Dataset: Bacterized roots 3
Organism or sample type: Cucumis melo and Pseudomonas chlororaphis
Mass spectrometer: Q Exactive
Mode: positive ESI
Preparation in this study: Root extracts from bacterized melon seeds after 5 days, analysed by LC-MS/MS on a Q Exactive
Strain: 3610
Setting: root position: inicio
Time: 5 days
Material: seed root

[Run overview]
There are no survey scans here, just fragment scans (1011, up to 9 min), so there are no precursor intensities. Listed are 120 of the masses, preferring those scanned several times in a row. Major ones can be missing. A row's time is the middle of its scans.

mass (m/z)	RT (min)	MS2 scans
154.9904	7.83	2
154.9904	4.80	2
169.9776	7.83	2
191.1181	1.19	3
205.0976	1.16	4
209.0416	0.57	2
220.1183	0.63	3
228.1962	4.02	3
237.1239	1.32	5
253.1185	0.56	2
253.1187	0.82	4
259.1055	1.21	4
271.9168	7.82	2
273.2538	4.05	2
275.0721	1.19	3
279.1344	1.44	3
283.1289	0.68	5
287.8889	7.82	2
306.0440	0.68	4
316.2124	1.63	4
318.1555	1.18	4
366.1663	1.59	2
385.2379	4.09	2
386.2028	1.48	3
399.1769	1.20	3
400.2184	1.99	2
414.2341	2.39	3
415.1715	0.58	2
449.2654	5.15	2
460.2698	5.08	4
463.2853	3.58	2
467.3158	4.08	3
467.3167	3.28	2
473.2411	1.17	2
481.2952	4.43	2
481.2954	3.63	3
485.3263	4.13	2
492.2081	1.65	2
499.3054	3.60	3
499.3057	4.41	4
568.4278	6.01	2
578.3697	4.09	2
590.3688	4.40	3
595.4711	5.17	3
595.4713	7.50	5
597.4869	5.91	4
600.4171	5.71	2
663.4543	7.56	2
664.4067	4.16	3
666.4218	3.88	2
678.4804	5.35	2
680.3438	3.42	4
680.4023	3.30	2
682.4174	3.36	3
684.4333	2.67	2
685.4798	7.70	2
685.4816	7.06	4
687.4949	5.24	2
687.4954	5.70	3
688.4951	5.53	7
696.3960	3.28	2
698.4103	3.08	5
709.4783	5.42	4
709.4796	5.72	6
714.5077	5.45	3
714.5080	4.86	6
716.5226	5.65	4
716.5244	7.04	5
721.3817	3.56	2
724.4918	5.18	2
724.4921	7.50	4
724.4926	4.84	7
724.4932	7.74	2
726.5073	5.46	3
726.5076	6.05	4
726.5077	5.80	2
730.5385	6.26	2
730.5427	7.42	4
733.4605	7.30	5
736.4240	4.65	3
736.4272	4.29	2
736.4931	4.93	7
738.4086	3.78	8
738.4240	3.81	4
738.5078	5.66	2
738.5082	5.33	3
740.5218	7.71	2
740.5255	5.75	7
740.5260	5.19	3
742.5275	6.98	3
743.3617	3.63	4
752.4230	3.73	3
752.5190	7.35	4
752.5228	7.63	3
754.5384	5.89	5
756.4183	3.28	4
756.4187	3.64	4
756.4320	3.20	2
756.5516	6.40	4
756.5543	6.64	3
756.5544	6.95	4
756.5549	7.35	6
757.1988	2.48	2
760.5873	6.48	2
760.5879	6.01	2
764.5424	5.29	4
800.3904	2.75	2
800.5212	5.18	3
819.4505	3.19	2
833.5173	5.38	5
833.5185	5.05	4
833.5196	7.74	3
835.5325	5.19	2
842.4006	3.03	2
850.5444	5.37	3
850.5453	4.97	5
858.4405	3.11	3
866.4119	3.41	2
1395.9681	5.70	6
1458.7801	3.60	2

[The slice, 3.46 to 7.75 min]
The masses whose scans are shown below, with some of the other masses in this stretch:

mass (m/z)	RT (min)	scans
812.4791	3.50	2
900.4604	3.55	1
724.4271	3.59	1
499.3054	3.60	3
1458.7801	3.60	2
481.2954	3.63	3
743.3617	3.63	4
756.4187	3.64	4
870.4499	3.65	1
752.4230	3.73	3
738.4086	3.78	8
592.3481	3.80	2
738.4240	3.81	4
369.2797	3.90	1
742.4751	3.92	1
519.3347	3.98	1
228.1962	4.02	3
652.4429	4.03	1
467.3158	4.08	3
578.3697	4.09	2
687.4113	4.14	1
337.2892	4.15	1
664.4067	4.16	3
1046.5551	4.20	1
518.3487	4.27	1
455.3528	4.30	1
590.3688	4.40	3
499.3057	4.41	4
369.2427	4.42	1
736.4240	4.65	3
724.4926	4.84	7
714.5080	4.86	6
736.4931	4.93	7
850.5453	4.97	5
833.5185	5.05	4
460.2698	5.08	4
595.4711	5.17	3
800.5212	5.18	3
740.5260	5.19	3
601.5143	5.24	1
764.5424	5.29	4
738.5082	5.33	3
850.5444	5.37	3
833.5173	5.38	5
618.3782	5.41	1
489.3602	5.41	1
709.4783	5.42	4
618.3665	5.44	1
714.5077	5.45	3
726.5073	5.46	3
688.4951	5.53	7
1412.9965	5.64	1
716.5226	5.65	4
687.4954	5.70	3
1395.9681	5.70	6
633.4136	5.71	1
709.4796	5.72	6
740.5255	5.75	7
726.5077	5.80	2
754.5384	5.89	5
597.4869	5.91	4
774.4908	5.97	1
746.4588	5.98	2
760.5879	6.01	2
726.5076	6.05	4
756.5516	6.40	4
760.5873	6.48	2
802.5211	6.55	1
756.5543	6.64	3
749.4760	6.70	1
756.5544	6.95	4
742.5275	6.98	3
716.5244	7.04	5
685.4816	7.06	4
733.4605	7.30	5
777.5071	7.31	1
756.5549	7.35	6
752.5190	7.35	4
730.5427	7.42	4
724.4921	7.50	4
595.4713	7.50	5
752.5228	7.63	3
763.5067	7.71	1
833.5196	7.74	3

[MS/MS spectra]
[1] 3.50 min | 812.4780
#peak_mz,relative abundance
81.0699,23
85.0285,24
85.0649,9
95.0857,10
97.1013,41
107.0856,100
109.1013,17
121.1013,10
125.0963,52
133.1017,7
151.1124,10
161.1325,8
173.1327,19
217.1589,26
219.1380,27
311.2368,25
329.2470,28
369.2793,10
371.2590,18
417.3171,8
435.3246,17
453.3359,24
Likely formula C42H66O14 ([M+NH4]+, ion C42H70NO14+). Estimated probability 0.96.
Assigned peaks:
- m/z 81.0699 C6H9+
- m/z 85.0285 C4H5O2+
- m/z 85.0649 C5H9O+
- m/z 95.0857 C7H11+
- m/z 97.1013 C7H13+
- m/z 107.0856 C8H11+
- m/z 109.1013 C8H13+
- m/z 125.0963 C8H13O+
- m/z 151.1124 C10H15O+
- m/z 161.1325 C12H17+
- m/z 173.1327 C13H17+
- m/z 217.1589 C15H21O+
- m/z 219.1380 C14H19O2+
- m/z 311.2368 C22H31O+
- m/z 329.2470 C22H33O2+
- m/z 369.2793 C25H37O2+
- m/z 371.2590 C24H35O3+
- m/z 417.3171 C30H41O+
- m/z 435.3246 C30H43O2+
- m/z 453.3359 C30H45O3+

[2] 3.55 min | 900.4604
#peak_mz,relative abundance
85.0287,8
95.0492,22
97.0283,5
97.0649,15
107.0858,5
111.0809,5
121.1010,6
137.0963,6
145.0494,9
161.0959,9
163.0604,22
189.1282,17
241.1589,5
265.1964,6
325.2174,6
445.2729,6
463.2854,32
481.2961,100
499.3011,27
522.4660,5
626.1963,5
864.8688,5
Likely formula C44H66O18 ([M+NH4]+, ion C44H70NO18+). Estimated probability 0.93. Class: Steroids and steroid derivatives.
Assigned peaks:
- m/z 85.0287 C4H5O2+
- m/z 95.0492 C6H7O+
- m/z 97.0283 C5H5O2+
- m/z 97.0649 C6H9O+
- m/z 107.0858 C8H11+
- m/z 111.0809 C7H11O+
- m/z 137.0963 C9H13O+
- m/z 145.0494 C6H9O4+
- m/z 161.0959 C11H13O+
- m/z 163.0604 C6H11O5+
- m/z 189.1282 C13H17O+
- m/z 241.1589 C17H21O+
- m/z 325.2174 C22H29O2+
- m/z 445.2729 C30H37O3+
- m/z 463.2854 C30H39O4+
- m/z 481.2961 C30H41O5+
- m/z 522.4660 C36H60NO+
Candidates for C44H66O18 [M+NH4]+, with the chance of each:
- CC(=O)OC(C)(C)C=CC(=O)C(C)(O)C1C(O)CC2(C)C3CC=C4C(CC(OC5OC(CO)C(O)C(O)C5OC5OC(CO)C(O)C(O)C5O)C(=O)C4(C)C)C3(C)C(=O)CC12C (in silico) (0.06)
- CC(=O)OC(C)(C)C=CC(=O)C(C)(O)C1C(O)CC2(C)C3CC=C4C(CC(OC5OC(CO)C(OC6OC(CO)C(O)C(O)C6O)C(O)C5O)C(=O)C4(C)C)C3(C)C(=O)CC12C (in silico) (0.04)
- none of these (0.90)

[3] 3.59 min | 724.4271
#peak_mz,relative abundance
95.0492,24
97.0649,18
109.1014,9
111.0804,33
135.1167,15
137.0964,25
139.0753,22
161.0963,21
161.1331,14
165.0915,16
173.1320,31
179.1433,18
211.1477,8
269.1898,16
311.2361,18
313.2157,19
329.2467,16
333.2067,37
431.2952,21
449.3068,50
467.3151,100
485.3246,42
Likely formula C38H58O12 ([M+NH4]+, ion C38H62NO12+). Estimated probability 0.99. Class: Steroids and steroid derivatives.
Assigned peaks:
- m/z 95.0492 C6H7O+
- m/z 97.0649 C6H9O+
- m/z 109.1014 C8H13+
- m/z 111.0804 C7H11O+
- m/z 135.1167 C10H15+
- m/z 137.0964 C9H13O+
- m/z 139.0753 C8H11O2+
- m/z 161.0963 C11H13O+
- m/z 161.1331 C12H17+
- m/z 165.0915 C10H13O2+
- m/z 173.1320 C13H17+
- m/z 179.1433 C12H19O+
- m/z 211.1477 C16H19+
- m/z 269.1898 C19H25O+
- m/z 311.2361 C22H31O+
- m/z 313.2157 C21H29O2+
- m/z 329.2467 C22H33O2+
- m/z 333.2067 C20H29O4+
- m/z 467.3151 C30H43O4+
- m/z 485.3246 C30H45O5+
Candidates for C38H58O12 [M+NH4]+, with the chance of each:
- CC(=O)OC(C)(C)C=CC(=O)C(C)(O)C1CCC2(C)C3CC=C4C(CC(OC5OC(CO)C(O)C(O)C5O)C(O)C4(C)C)C3(C)C(=O)CC12C (0.07)
- CC(=O)OC(C)(C)C=CC(=O)C(C)(O)C1C(O)CC2(C)C3CC=C4C(CC(OC5OC(CO)C(O)C(O)C5O)C(=O)C4(C)C)C3(C)CCC12C (in silico) (0.04)
- CC(=O)OC(C)(C)C=CC(=O)C(C)(O)C1C(O)CC2(C)C3CC=C4C(CCC(OC5OC(CO)C(O)C(O)C5O)C4(C)C)C3(C)C(=O)CC12C (in silico) (0.03)
- none of these (0.86)

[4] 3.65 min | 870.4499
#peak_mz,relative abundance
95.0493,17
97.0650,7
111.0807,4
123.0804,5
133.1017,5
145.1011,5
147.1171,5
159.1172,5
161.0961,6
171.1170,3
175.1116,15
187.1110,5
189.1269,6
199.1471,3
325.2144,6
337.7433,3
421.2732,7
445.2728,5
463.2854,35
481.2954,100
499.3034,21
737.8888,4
Likely formula C43H64O17 ([M+NH4]+, ion C43H68NO17+). Estimated probability 0.93. Class: Steroids and steroid derivatives.
Assigned peaks:
- m/z 95.0493 C6H7O+
- m/z 97.0650 C6H9O+
- m/z 111.0807 C7H11O+
- m/z 123.0804 C8H11O+
- m/z 145.1011 C11H13+
- m/z 147.1171 C11H15+
- m/z 159.1172 C12H15+
- m/z 161.0961 C11H13O+
- m/z 175.1116 C12H15O+
- m/z 187.1110 C13H15O+
- m/z 189.1269 C13H17O+
- m/z 421.2732 C28H37O3+
- m/z 445.2728 C30H37O3+
- m/z 463.2854 C30H39O4+
- m/z 481.2954 C30H41O5+

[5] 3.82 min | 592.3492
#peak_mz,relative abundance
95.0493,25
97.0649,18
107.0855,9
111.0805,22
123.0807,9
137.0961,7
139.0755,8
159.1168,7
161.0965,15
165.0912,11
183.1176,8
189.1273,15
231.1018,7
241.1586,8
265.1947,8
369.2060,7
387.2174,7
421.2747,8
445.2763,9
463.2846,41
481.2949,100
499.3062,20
Likely formula C32H46O9 ([M+NH4]+, ion C32H50NO9+). Estimated probability 0.92. Class: Steroids and steroid derivatives.
Assigned peaks:
- m/z 95.0493 C6H7O+
- m/z 97.0649 C6H9O+
- m/z 107.0855 C8H11+
- m/z 111.0805 C7H11O+
- m/z 123.0807 C8H11O+
- m/z 137.0961 C9H13O+
- m/z 139.0755 C8H11O2+
- m/z 159.1168 C12H15+
- m/z 161.0965 C11H13O+
- m/z 165.0912 C10H13O2+
- m/z 183.1176 C14H15+
- m/z 189.1273 C13H17O+
- m/z 231.1018 C14H15O3+
- m/z 241.1586 C17H21O+
- m/z 265.1947 C20H25+
- m/z 369.2060 C23H29O4+
- m/z 387.2174 C23H31O5+
- m/z 463.2846 C30H39O4+
- m/z 481.2949 C30H41O5+
- m/z 499.3062 C30H43O6+ (C2H7NO3 lost)
Candidates for C32H46O9 [M+NH4]+, with the chance of each:
- Cucurbitacin A, CC(=O)OC(C)(C)C=CC(=O)C(C)(O)C1C(O)CC2(C)C3CC=C4C(CC(O)C(=O)C4(C)C)C3(CO)C(=O)CC12C (0.06)
- CC(C)(C=CC(=O)C(C)(O)C1C(O)CC2(C)C3CC=C4C(CC(O)C(=O)C4(C)C)C3(C)C(=O)CC12C)OC(=O)CO (in silico) (0.04)
- none of these (0.90)

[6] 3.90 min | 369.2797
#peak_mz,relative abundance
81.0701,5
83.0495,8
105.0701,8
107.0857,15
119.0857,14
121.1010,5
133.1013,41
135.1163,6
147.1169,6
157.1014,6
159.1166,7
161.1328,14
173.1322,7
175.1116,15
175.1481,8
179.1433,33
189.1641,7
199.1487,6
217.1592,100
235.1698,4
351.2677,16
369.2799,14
Formula only (level 4): ion C25H37O2+; adduct uncertain.
Assigned peaks:
- m/z 81.0701 C6H9+
- m/z 83.0495 C5H7O+
- m/z 105.0701 C8H9+
- m/z 107.0857 C8H11+
- m/z 119.0857 C9H11+
- m/z 135.1163 C10H15+
- m/z 147.1169 C11H15+
- m/z 157.1014 C12H13+
- m/z 159.1166 C12H15+
- m/z 161.1328 C12H17+
- m/z 173.1322 C13H17+
- m/z 175.1116 C12H15O+
- m/z 175.1481 C13H19+
- m/z 179.1433 C12H19O+
- m/z 189.1641 C14H21+
- m/z 199.1487 C15H19+
- m/z 217.1592 C15H21O+
- m/z 235.1698 C15H23O2+
- m/z 351.2677 C25H35O+ (H2O lost)
- m/z 369.2799 C25H37O2+ (precursor)

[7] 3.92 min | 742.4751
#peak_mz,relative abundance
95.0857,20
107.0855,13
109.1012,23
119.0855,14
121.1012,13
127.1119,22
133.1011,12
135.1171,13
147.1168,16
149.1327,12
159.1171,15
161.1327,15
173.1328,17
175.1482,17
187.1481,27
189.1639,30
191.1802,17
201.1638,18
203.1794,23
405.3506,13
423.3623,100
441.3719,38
Likely formula C39H64O12 ([M+NH4]+, ion C39H68NO12+). Estimated probability 0.95.
Assigned peaks:
- m/z 95.0857 C7H11+
- m/z 107.0855 C8H11+
- m/z 109.1012 C8H13+
- m/z 119.0855 C9H11+
- m/z 127.1119 C8H15O+
- m/z 135.1171 C10H15+
- m/z 147.1168 C11H15+
- m/z 149.1327 C11H17+
- m/z 159.1171 C12H15+
- m/z 161.1327 C12H17+
- m/z 173.1328 C13H17+
- m/z 175.1482 C13H19+
- m/z 187.1481 C14H19+
- m/z 189.1639 C14H21+
- m/z 191.1802 C14H23+
- m/z 201.1638 C15H21+
- m/z 203.1794 C15H23+
- m/z 405.3506 C30H45+
- m/z 423.3623 C30H47O+
- m/z 441.3719 C30H49O2+

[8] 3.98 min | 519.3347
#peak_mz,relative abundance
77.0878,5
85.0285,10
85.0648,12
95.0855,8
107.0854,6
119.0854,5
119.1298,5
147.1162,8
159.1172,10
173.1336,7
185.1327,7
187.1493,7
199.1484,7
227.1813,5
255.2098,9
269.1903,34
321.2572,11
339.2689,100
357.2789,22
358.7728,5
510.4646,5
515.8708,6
By mass alone: 159.1172 C12H15+, 107.0854 C8H11+, 95.0855 C7H11+, 85.0648 C5H9O+, 85.0285 C4H5O2+.

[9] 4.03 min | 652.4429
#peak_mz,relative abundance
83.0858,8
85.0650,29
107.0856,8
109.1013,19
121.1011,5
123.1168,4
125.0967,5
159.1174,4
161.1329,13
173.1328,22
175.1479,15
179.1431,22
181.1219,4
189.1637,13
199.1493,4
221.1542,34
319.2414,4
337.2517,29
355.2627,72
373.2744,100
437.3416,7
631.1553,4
Likely formula C36H58O9 ([M+NH4]+, ion C36H62NO9+). Estimated probability 0.92.
Assigned peaks:
- m/z 83.0858 C6H11+
- m/z 85.0650 C5H9O+
- m/z 107.0856 C8H11+
- m/z 109.1013 C8H13+
- m/z 123.1168 C9H15+
- m/z 125.0967 C8H13O+
- m/z 159.1174 C12H15+
- m/z 161.1329 C12H17+
- m/z 173.1328 C13H17+
- m/z 175.1479 C13H19+
- m/z 179.1431 C12H19O+
- m/z 181.1219 C11H17O2+
- m/z 189.1637 C14H21+
- m/z 221.1542 C14H21O2+
- m/z 337.2517 C24H33O+
- m/z 355.2627 C24H35O2+
- m/z 373.2744 C24H37O3+
Candidates for C36H58O9 [M+NH4]+, with the chance of each:
- C=C(C)C=CCC(C)(O)C1CCC2(C)C1C(OC1OC(CO)C(O)C(O)C1O)CC1C(C)(CCC(=O)O)C(C(=C)C)CCC12C (0.11)
- none of these (0.89)

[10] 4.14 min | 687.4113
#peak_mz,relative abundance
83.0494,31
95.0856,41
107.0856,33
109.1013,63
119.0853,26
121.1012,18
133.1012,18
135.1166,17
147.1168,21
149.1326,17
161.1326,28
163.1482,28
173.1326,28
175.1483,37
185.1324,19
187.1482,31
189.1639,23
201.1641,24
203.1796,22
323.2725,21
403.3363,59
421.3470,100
Ion formula C39H59O10+; adduct and structure open. Estimated probability 0.94.
Assigned peaks:
- m/z 83.0494 C5H7O+
- m/z 95.0856 C7H11+
- m/z 107.0856 C8H11+
- m/z 109.1013 C8H13+
- m/z 119.0853 C9H11+
- m/z 135.1166 C10H15+
- m/z 147.1168 C11H15+
- m/z 149.1326 C11H17+
- m/z 161.1326 C12H17+
- m/z 163.1482 C12H19+
- m/z 173.1326 C13H17+
- m/z 175.1483 C13H19+
- m/z 185.1324 C14H17+
- m/z 187.1482 C14H19+
- m/z 189.1639 C14H21+
- m/z 201.1641 C15H21+
- m/z 203.1796 C15H23+
- m/z 323.2725 C24H35+
- m/z 403.3363 C30H43+
- m/z 421.3470 C30H45O+

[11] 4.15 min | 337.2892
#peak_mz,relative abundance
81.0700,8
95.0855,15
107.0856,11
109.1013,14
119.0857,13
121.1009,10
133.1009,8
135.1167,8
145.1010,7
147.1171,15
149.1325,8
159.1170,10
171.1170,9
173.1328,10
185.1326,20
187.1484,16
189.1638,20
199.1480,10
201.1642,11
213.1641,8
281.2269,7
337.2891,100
Best ion formula, uncertain: C25H37+. Estimated probability 0.53.
Assigned peaks:
- m/z 81.0700 C6H9+
- m/z 95.0855 C7H11+
- m/z 107.0856 C8H11+
- m/z 109.1013 C8H13+
- m/z 119.0857 C9H11+
- m/z 135.1167 C10H15+
- m/z 145.1010 C11H13+
- m/z 147.1171 C11H15+
- m/z 149.1325 C11H17+
- m/z 159.1170 C12H15+
- m/z 171.1170 C13H15+
- m/z 173.1328 C13H17+
- m/z 185.1326 C14H17+
- m/z 187.1484 C14H19+
- m/z 189.1638 C14H21+
- m/z 199.1480 C15H19+
- m/z 201.1642 C15H21+
- m/z 213.1641 C16H21+
- m/z 281.2269 C21H29+ (C4H8 lost)
- m/z 337.2891 C25H37+ (precursor)

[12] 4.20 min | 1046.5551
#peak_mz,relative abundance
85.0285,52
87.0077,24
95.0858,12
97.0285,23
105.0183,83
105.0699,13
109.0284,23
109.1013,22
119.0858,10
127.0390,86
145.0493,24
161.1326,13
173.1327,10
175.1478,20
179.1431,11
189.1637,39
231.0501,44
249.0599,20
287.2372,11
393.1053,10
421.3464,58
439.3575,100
Likely formula C51H80O21 ([M+NH4]+, ion C51H84NO21+). Estimated probability 0.99.
Assigned peaks:
- m/z 85.0285 C4H5O2+
- m/z 87.0077 C3H3O3+
- m/z 95.0858 C7H11+
- m/z 97.0285 C5H5O2+
- m/z 105.0183 C3H5O4+
- m/z 105.0699 C8H9+
- m/z 109.0284 C6H5O2+
- m/z 109.1013 C8H13+
- m/z 119.0858 C9H11+
- m/z 127.0390 C6H7O3+
- m/z 145.0493 C6H9O4+
- m/z 161.1326 C12H17+
- m/z 173.1327 C13H17+
- m/z 175.1478 C13H19+
- m/z 179.1431 C12H19O+
- m/z 189.1637 C14H21+
- m/z 231.0501 C9H11O7+
- m/z 249.0599 C9H13O8+
- m/z 287.2372 C20H31O+
- m/z 421.3464 C30H45O+
- m/z 439.3575 C30H47O2+

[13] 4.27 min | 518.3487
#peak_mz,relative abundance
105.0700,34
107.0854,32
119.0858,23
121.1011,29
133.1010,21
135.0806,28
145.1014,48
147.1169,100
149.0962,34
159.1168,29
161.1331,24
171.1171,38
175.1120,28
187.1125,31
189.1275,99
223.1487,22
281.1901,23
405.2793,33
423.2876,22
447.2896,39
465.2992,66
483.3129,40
Ion formula C30H48NO6+; adduct and structure open. Estimated probability 0.99.
Assigned peaks:
- m/z 105.0700 C8H9+
- m/z 107.0854 C8H11+
- m/z 119.0858 C9H11+
- m/z 135.0806 C9H11O+
- m/z 145.1014 C11H13+
- m/z 147.1169 C11H15+
- m/z 149.0962 C10H13O+
- m/z 159.1168 C12H15+
- m/z 161.1331 C12H17+
- m/z 171.1171 C13H15+
- m/z 175.1120 C12H15O+
- m/z 187.1125 C13H15O+
- m/z 189.1275 C13H17O+
- m/z 223.1487 C17H19+
- m/z 281.1901 C20H25O+
- m/z 405.2793 C28H37O2+
- m/z 447.2896 C30H39O3+
- m/z 465.2992 C30H41O4+ (2 H2O + NH3 lost)

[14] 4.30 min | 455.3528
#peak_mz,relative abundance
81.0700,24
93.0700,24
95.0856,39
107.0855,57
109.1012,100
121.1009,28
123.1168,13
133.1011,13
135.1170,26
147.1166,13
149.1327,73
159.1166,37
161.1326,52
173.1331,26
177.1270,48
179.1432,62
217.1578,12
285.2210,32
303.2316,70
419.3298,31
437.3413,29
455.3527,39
Ion formula C30H47O3+; adduct and structure open. Estimated probability 1.00.
Assigned peaks:
- m/z 81.0700 C6H9+
- m/z 93.0700 C7H9+
- m/z 95.0856 C7H11+
- m/z 107.0855 C8H11+
- m/z 109.1012 C8H13+
- m/z 123.1168 C9H15+
- m/z 135.1170 C10H15+
- m/z 147.1166 C11H15+
- m/z 149.1327 C11H17+
- m/z 159.1166 C12H15+
- m/z 161.1326 C12H17+
- m/z 173.1331 C13H17+
- m/z 177.1270 C12H17O+
- m/z 179.1432 C12H19O+
- m/z 217.1578 C15H21O+
- m/z 285.2210 C20H29O+
- m/z 303.2316 C20H31O2+
- m/z 419.3298 C30H43O+ (2 H2O lost)
- m/z 437.3413 C30H45O2+ (H2O lost)
- m/z 455.3527 C30H47O3+ (precursor)

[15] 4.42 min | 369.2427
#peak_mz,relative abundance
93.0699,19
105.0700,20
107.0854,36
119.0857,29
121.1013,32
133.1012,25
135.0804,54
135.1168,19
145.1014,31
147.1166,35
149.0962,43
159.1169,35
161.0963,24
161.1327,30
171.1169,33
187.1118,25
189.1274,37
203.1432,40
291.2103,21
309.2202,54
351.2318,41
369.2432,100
Best ion formula, uncertain: C24H33O3+. May be an in-source fragment. Estimated probability 0.80.
Assigned peaks:
- m/z 93.0699 C7H9+
- m/z 105.0700 C8H9+
- m/z 107.0854 C8H11+
- m/z 119.0857 C9H11+
- m/z 135.0804 C9H11O+
- m/z 135.1168 C10H15+
- m/z 145.1014 C11H13+
- m/z 147.1166 C11H15+
- m/z 149.0962 C10H13O+
- m/z 159.1169 C12H15+
- m/z 161.0963 C11H13O+
- m/z 161.1327 C12H17+
- m/z 171.1169 C13H15+
- m/z 187.1118 C13H15O+
- m/z 189.1274 C13H17O+
- m/z 203.1432 C14H19O+
- m/z 291.2103 C22H27+ (C2H6O3 lost)
- m/z 351.2318 C24H31O2+ (H2O lost)
- m/z 369.2432 C24H33O3+ (precursor)

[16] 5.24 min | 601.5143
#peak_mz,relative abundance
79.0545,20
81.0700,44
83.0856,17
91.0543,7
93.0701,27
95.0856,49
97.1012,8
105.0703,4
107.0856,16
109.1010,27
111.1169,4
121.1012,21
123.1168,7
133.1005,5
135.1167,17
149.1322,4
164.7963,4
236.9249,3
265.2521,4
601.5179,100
By mass alone: 149.1322 C11H17+, 135.1167 C10H15+, 123.1168 C9H15+, 111.1169 C8H15+, 109.1010 C8H13+, 107.0856 C8H11+, 105.0703 C8H9+, 97.1012 C7H13+, 95.0856 C7H11+, 93.0701 C7H9+, 91.0543 C7H7+, 83.0856 C6H11+, 81.0700 C6H9+, 79.0545 C6H7+.

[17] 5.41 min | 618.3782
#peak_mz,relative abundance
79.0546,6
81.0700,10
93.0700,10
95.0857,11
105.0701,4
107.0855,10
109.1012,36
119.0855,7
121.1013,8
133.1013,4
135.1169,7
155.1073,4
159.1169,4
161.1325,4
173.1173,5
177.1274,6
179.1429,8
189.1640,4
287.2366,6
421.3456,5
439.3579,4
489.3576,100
Likely formula C31H53O9P ([M+NH4]+, ion C31H57NO9P+). Estimated probability 0.77.
Assigned peaks:
- m/z 79.0546 C6H7+
- m/z 81.0700 C6H9+
- m/z 93.0700 C7H9+
- m/z 95.0857 C7H11+
- m/z 105.0701 C8H9+
- m/z 107.0855 C8H11+
- m/z 109.1012 C8H13+
- m/z 119.0855 C9H11+
- m/z 135.1169 C10H15+
- m/z 155.1073 C9H15O2+
- m/z 161.1325 C12H17+
- m/z 173.1173 C9H17O3+
- m/z 177.1274 C12H17O+
- m/z 179.1429 C12H19O+
- m/z 287.2366 C20H31O+
- m/z 489.3576 C30H49O5+
Candidates for C31H53O9P [M+NH4]+, with the chance of each:
- CCC=CCC=CCC=CCCCCCCCC(=O)OC(COC(=O)CCCCCCCC=O)COP(=O)(O)OC (in silico) (0.06)
- CCC=CCC=CCC=CCCCCCCCC(=O)OCC(COP(=O)(O)OC)OC(=O)CCCCCCCC=O (in silico) (0.06)
- none of these (0.88)

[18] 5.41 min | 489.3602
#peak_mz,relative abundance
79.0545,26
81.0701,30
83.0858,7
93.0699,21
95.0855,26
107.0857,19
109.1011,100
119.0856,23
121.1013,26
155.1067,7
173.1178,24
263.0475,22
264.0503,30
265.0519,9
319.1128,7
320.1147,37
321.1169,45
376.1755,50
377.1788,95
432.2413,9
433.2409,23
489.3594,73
By mass alone: 173.1178 C9H17O3+, 155.1067 C9H15O2+, 119.0856 C9H11+, 109.1011 C8H13+, 107.0857 C8H11+, 95.0855 C7H11+, 93.0699 C7H9+, 83.0858 C6H11+, 81.0701 C6H9+, 79.0545 C6H7+.

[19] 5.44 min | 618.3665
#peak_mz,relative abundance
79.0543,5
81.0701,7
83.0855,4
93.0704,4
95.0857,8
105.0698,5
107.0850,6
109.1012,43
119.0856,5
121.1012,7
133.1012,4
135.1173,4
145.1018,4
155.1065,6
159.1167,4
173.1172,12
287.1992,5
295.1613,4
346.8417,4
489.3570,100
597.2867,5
By mass alone: 173.1172 C9H17O3+, 155.1065 C9H15O2+, 109.1012 C8H13+, 107.0850 C8H11+, 95.0857 C7H11+, 81.0701 C6H9+, 79.0543 C6H7+. Ranked ion formulas (unconfirmed): C34H52NO9+, score 0.11.

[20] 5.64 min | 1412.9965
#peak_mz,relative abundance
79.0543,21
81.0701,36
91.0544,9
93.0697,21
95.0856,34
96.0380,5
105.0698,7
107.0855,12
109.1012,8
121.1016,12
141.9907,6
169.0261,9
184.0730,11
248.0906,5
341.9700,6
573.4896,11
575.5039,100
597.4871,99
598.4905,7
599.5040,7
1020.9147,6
By mass alone: 109.1012 C8H13+, 107.0855 C8H11+, 105.0698 C8H9+, 95.0856 C7H11+, 93.0697 C7H9+, 91.0544 C7H7+, 81.0701 C6H9+, 79.0543 C6H7+.

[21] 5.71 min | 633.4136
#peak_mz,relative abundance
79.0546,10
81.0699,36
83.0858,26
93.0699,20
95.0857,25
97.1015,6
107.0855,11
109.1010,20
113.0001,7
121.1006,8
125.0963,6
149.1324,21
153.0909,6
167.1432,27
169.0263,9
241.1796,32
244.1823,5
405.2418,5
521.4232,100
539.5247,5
Best ion formula, uncertain: C33H62O9P+. Estimated probability 0.66.
Assigned peaks:
- m/z 79.0546 C6H7+
- m/z 81.0699 C6H9+
- m/z 83.0858 C6H11+
- m/z 93.0699 C7H9+
- m/z 95.0857 C7H11+
- m/z 97.1015 C7H13+
- m/z 107.0855 C8H11+
- m/z 109.1010 C8H13+
- m/z 113.0001 CH6O4P+
- m/z 125.0963 C8H13O+
- m/z 149.1324 C11H17+
- m/z 153.0909 C9H13O2+
- m/z 167.1432 C11H19O+
- m/z 169.0263 C4H10O5P+
- m/z 241.1796 C14H25O3+
- m/z 405.2418 C20H38O6P+

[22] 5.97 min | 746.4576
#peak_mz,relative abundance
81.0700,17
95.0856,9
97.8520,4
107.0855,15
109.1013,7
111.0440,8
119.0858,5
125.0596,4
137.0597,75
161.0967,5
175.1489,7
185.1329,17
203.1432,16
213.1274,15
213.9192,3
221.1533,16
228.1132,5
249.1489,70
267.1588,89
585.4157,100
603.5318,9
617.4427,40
By mass alone: 119.0858 C9H11+, 111.0440 C6H7O2+, 109.1013 C8H13+, 107.0855 C8H11+, 95.0856 C7H11+, 81.0700 C6H9+.

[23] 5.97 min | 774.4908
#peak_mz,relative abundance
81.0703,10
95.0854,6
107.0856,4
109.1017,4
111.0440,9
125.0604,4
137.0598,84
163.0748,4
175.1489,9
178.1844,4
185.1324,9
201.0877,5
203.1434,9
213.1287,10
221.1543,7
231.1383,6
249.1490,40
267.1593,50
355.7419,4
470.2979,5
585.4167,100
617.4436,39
By mass alone: 111.0440 C6H7O2+, 95.0854 C7H11+, 81.0703 C6H9+.

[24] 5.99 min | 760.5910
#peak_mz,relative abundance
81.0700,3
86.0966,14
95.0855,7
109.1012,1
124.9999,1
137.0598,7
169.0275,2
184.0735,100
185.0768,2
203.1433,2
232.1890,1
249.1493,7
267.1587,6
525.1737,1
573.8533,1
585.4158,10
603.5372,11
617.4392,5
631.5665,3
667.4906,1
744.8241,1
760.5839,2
By mass alone: 95.0855 C7H11+, 86.0966 C5H12N+.

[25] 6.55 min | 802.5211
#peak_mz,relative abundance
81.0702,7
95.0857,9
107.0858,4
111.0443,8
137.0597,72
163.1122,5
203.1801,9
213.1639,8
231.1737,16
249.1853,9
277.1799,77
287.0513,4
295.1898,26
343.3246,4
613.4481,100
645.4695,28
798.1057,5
By mass alone: 111.0443 C6H7O2+, 95.0857 C7H11+, 81.0702 C6H9+.

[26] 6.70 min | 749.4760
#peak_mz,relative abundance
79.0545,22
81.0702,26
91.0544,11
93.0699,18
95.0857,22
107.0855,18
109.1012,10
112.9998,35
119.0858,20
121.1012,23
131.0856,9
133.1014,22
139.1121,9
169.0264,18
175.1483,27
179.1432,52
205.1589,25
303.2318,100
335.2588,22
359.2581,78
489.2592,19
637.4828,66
By mass alone: 139.1121 C9H15O+, 131.0856 C10H11+, 119.0858 C9H11+, 109.1012 C8H13+, 107.0855 C8H11+, 95.0857 C7H11+, 93.0699 C7H9+, 91.0544 C7H7+, 81.0702 C6H9+, 79.0545 C6H7+. Ranked ion formulas (unconfirmed): C42H70O9P+, score 0.49.

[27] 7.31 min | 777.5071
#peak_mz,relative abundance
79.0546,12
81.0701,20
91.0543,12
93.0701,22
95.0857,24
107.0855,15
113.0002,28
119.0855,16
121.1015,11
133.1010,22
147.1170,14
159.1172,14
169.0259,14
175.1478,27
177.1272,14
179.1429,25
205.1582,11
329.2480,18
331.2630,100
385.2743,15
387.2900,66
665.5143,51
By mass alone: 159.1172 C12H15+, 147.1170 C11H15+, 119.0855 C9H11+, 107.0855 C8H11+, 95.0857 C7H11+, 93.0701 C7H9+, 91.0543 C7H7+, 81.0701 C6H9+, 79.0546 C6H7+.

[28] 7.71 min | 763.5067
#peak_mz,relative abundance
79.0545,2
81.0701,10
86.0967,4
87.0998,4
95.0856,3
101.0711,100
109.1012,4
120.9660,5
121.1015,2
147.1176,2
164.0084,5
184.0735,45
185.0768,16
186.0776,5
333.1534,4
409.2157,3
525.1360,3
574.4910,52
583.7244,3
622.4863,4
By mass alone: 101.0711 C4H9N2O+, 81.0701 C6H9+.

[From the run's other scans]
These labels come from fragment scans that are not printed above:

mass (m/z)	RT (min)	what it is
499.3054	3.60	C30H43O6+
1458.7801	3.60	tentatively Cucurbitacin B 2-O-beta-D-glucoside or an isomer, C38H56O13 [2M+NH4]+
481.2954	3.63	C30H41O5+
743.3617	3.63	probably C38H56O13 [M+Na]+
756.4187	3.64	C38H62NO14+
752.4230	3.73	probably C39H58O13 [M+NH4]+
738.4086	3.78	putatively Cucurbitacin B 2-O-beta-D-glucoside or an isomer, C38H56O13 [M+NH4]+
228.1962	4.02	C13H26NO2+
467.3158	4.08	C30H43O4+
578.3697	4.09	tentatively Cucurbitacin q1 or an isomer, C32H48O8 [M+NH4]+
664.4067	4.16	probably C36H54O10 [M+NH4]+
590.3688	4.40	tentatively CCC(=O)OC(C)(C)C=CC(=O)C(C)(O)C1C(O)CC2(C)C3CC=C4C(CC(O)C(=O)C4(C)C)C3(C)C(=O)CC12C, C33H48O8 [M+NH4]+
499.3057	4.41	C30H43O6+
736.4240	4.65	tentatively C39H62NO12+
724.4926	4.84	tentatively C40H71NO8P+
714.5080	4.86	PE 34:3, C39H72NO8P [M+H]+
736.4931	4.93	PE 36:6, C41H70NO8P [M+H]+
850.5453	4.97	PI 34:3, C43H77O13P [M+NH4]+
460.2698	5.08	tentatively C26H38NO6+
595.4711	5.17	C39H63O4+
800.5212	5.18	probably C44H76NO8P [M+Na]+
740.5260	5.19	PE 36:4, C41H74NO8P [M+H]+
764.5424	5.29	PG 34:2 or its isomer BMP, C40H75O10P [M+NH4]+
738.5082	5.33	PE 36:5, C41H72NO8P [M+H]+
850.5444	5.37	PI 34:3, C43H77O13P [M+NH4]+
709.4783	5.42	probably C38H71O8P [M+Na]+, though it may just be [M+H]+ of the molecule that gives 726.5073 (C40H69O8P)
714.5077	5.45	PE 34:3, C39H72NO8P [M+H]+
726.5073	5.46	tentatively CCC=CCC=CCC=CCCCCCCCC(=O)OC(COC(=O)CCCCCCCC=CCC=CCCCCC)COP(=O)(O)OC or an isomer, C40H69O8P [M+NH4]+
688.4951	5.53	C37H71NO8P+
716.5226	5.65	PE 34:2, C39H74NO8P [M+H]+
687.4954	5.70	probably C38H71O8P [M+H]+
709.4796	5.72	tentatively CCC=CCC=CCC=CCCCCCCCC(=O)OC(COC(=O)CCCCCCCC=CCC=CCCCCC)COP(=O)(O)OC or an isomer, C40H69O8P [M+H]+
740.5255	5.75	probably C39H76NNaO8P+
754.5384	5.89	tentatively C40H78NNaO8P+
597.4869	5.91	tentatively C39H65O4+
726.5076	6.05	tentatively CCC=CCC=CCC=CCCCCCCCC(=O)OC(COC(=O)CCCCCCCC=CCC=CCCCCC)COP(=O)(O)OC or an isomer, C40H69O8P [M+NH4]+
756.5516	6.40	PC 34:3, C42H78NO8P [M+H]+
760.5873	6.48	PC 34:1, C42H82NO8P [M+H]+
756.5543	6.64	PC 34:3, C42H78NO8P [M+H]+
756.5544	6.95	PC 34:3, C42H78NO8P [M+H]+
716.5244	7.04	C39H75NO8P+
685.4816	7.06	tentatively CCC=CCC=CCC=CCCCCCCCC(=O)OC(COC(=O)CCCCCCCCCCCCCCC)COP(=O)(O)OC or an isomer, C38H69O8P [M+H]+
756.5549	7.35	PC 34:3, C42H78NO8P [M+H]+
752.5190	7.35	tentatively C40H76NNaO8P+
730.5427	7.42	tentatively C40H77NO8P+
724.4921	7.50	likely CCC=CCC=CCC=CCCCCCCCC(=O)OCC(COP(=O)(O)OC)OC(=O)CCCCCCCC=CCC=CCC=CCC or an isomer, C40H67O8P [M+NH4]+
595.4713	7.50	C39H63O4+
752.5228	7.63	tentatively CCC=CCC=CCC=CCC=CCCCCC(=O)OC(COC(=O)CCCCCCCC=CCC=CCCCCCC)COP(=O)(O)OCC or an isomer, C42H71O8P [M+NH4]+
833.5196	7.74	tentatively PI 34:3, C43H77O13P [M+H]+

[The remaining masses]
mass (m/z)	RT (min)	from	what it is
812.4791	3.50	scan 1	probably C42H66O14 [M+NH4]+
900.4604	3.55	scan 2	probably C44H66O18 [M+NH4]+
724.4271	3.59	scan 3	probably C38H58O12 [M+NH4]+
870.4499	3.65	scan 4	probably C43H64O17 [M+NH4]+
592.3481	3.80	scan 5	probably C32H46O9 [M+NH4]+
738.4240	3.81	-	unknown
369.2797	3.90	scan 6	C25H37O2+
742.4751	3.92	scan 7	probably C39H64O12 [M+NH4]+
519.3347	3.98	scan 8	unknown
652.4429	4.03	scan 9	probably C36H58O9 [M+NH4]+
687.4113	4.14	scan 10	C39H59O10+
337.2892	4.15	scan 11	tentatively C25H37+
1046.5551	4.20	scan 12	probably C51H80O21 [M+NH4]+
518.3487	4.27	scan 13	C30H48NO6+
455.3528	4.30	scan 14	C30H47O3+
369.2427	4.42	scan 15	tentatively C24H33O3+
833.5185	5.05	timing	probably [M+H]+ of the molecule that gives 850.5453 (PI 34:3)
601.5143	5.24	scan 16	unknown
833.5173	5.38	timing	probably [M+H]+ of the molecule that gives 850.5444 (PI 34:3)
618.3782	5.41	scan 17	probably C31H53O9P [M+NH4]+
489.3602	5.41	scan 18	unknown
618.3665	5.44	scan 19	unknown
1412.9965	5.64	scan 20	unknown
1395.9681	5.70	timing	probably [2M+Na]+ of the molecule that gives 687.4954 (C38H71O8P)
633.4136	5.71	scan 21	tentatively C33H62O9P+
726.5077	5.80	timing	probably [M+NH4]+ of the molecule that gives 709.4796 (C40H69O8P)
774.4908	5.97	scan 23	unknown
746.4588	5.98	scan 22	unknown
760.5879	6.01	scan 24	unknown
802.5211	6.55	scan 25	unknown
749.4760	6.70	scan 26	unknown
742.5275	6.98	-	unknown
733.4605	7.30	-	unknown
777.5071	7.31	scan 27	unknown
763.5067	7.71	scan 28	unknown

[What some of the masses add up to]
- At 4.97 min, 2 masses probably come from one molecule, PI 34:3 (C43H77O13P): 850.5453 [M+NH4]+ and 833.5185 [M+H]+.
- At 5.37 min, 2 masses probably come from one molecule, PI 34:3 (C43H77O13P): 850.5444 [M+NH4]+ and 833.5173 [M+H]+.
- At 5.70 min, 2 masses probably come from one molecule, C38H71O8P: 687.4954 [M+H]+ and 1395.9681 [2M+Na]+.
- At 5.72 min, 2 masses probably come from one molecule, tentatively CCC=CCC=CCC=CCCCCCCCC(=O)OC(COC(=O)CCCCCCCC=CCC=CCCCCC)COP(=O)(O)OC or an isomer (C40H69O8P): 709.4796 [M+H]+ and 726.5077 [M+NH4]+.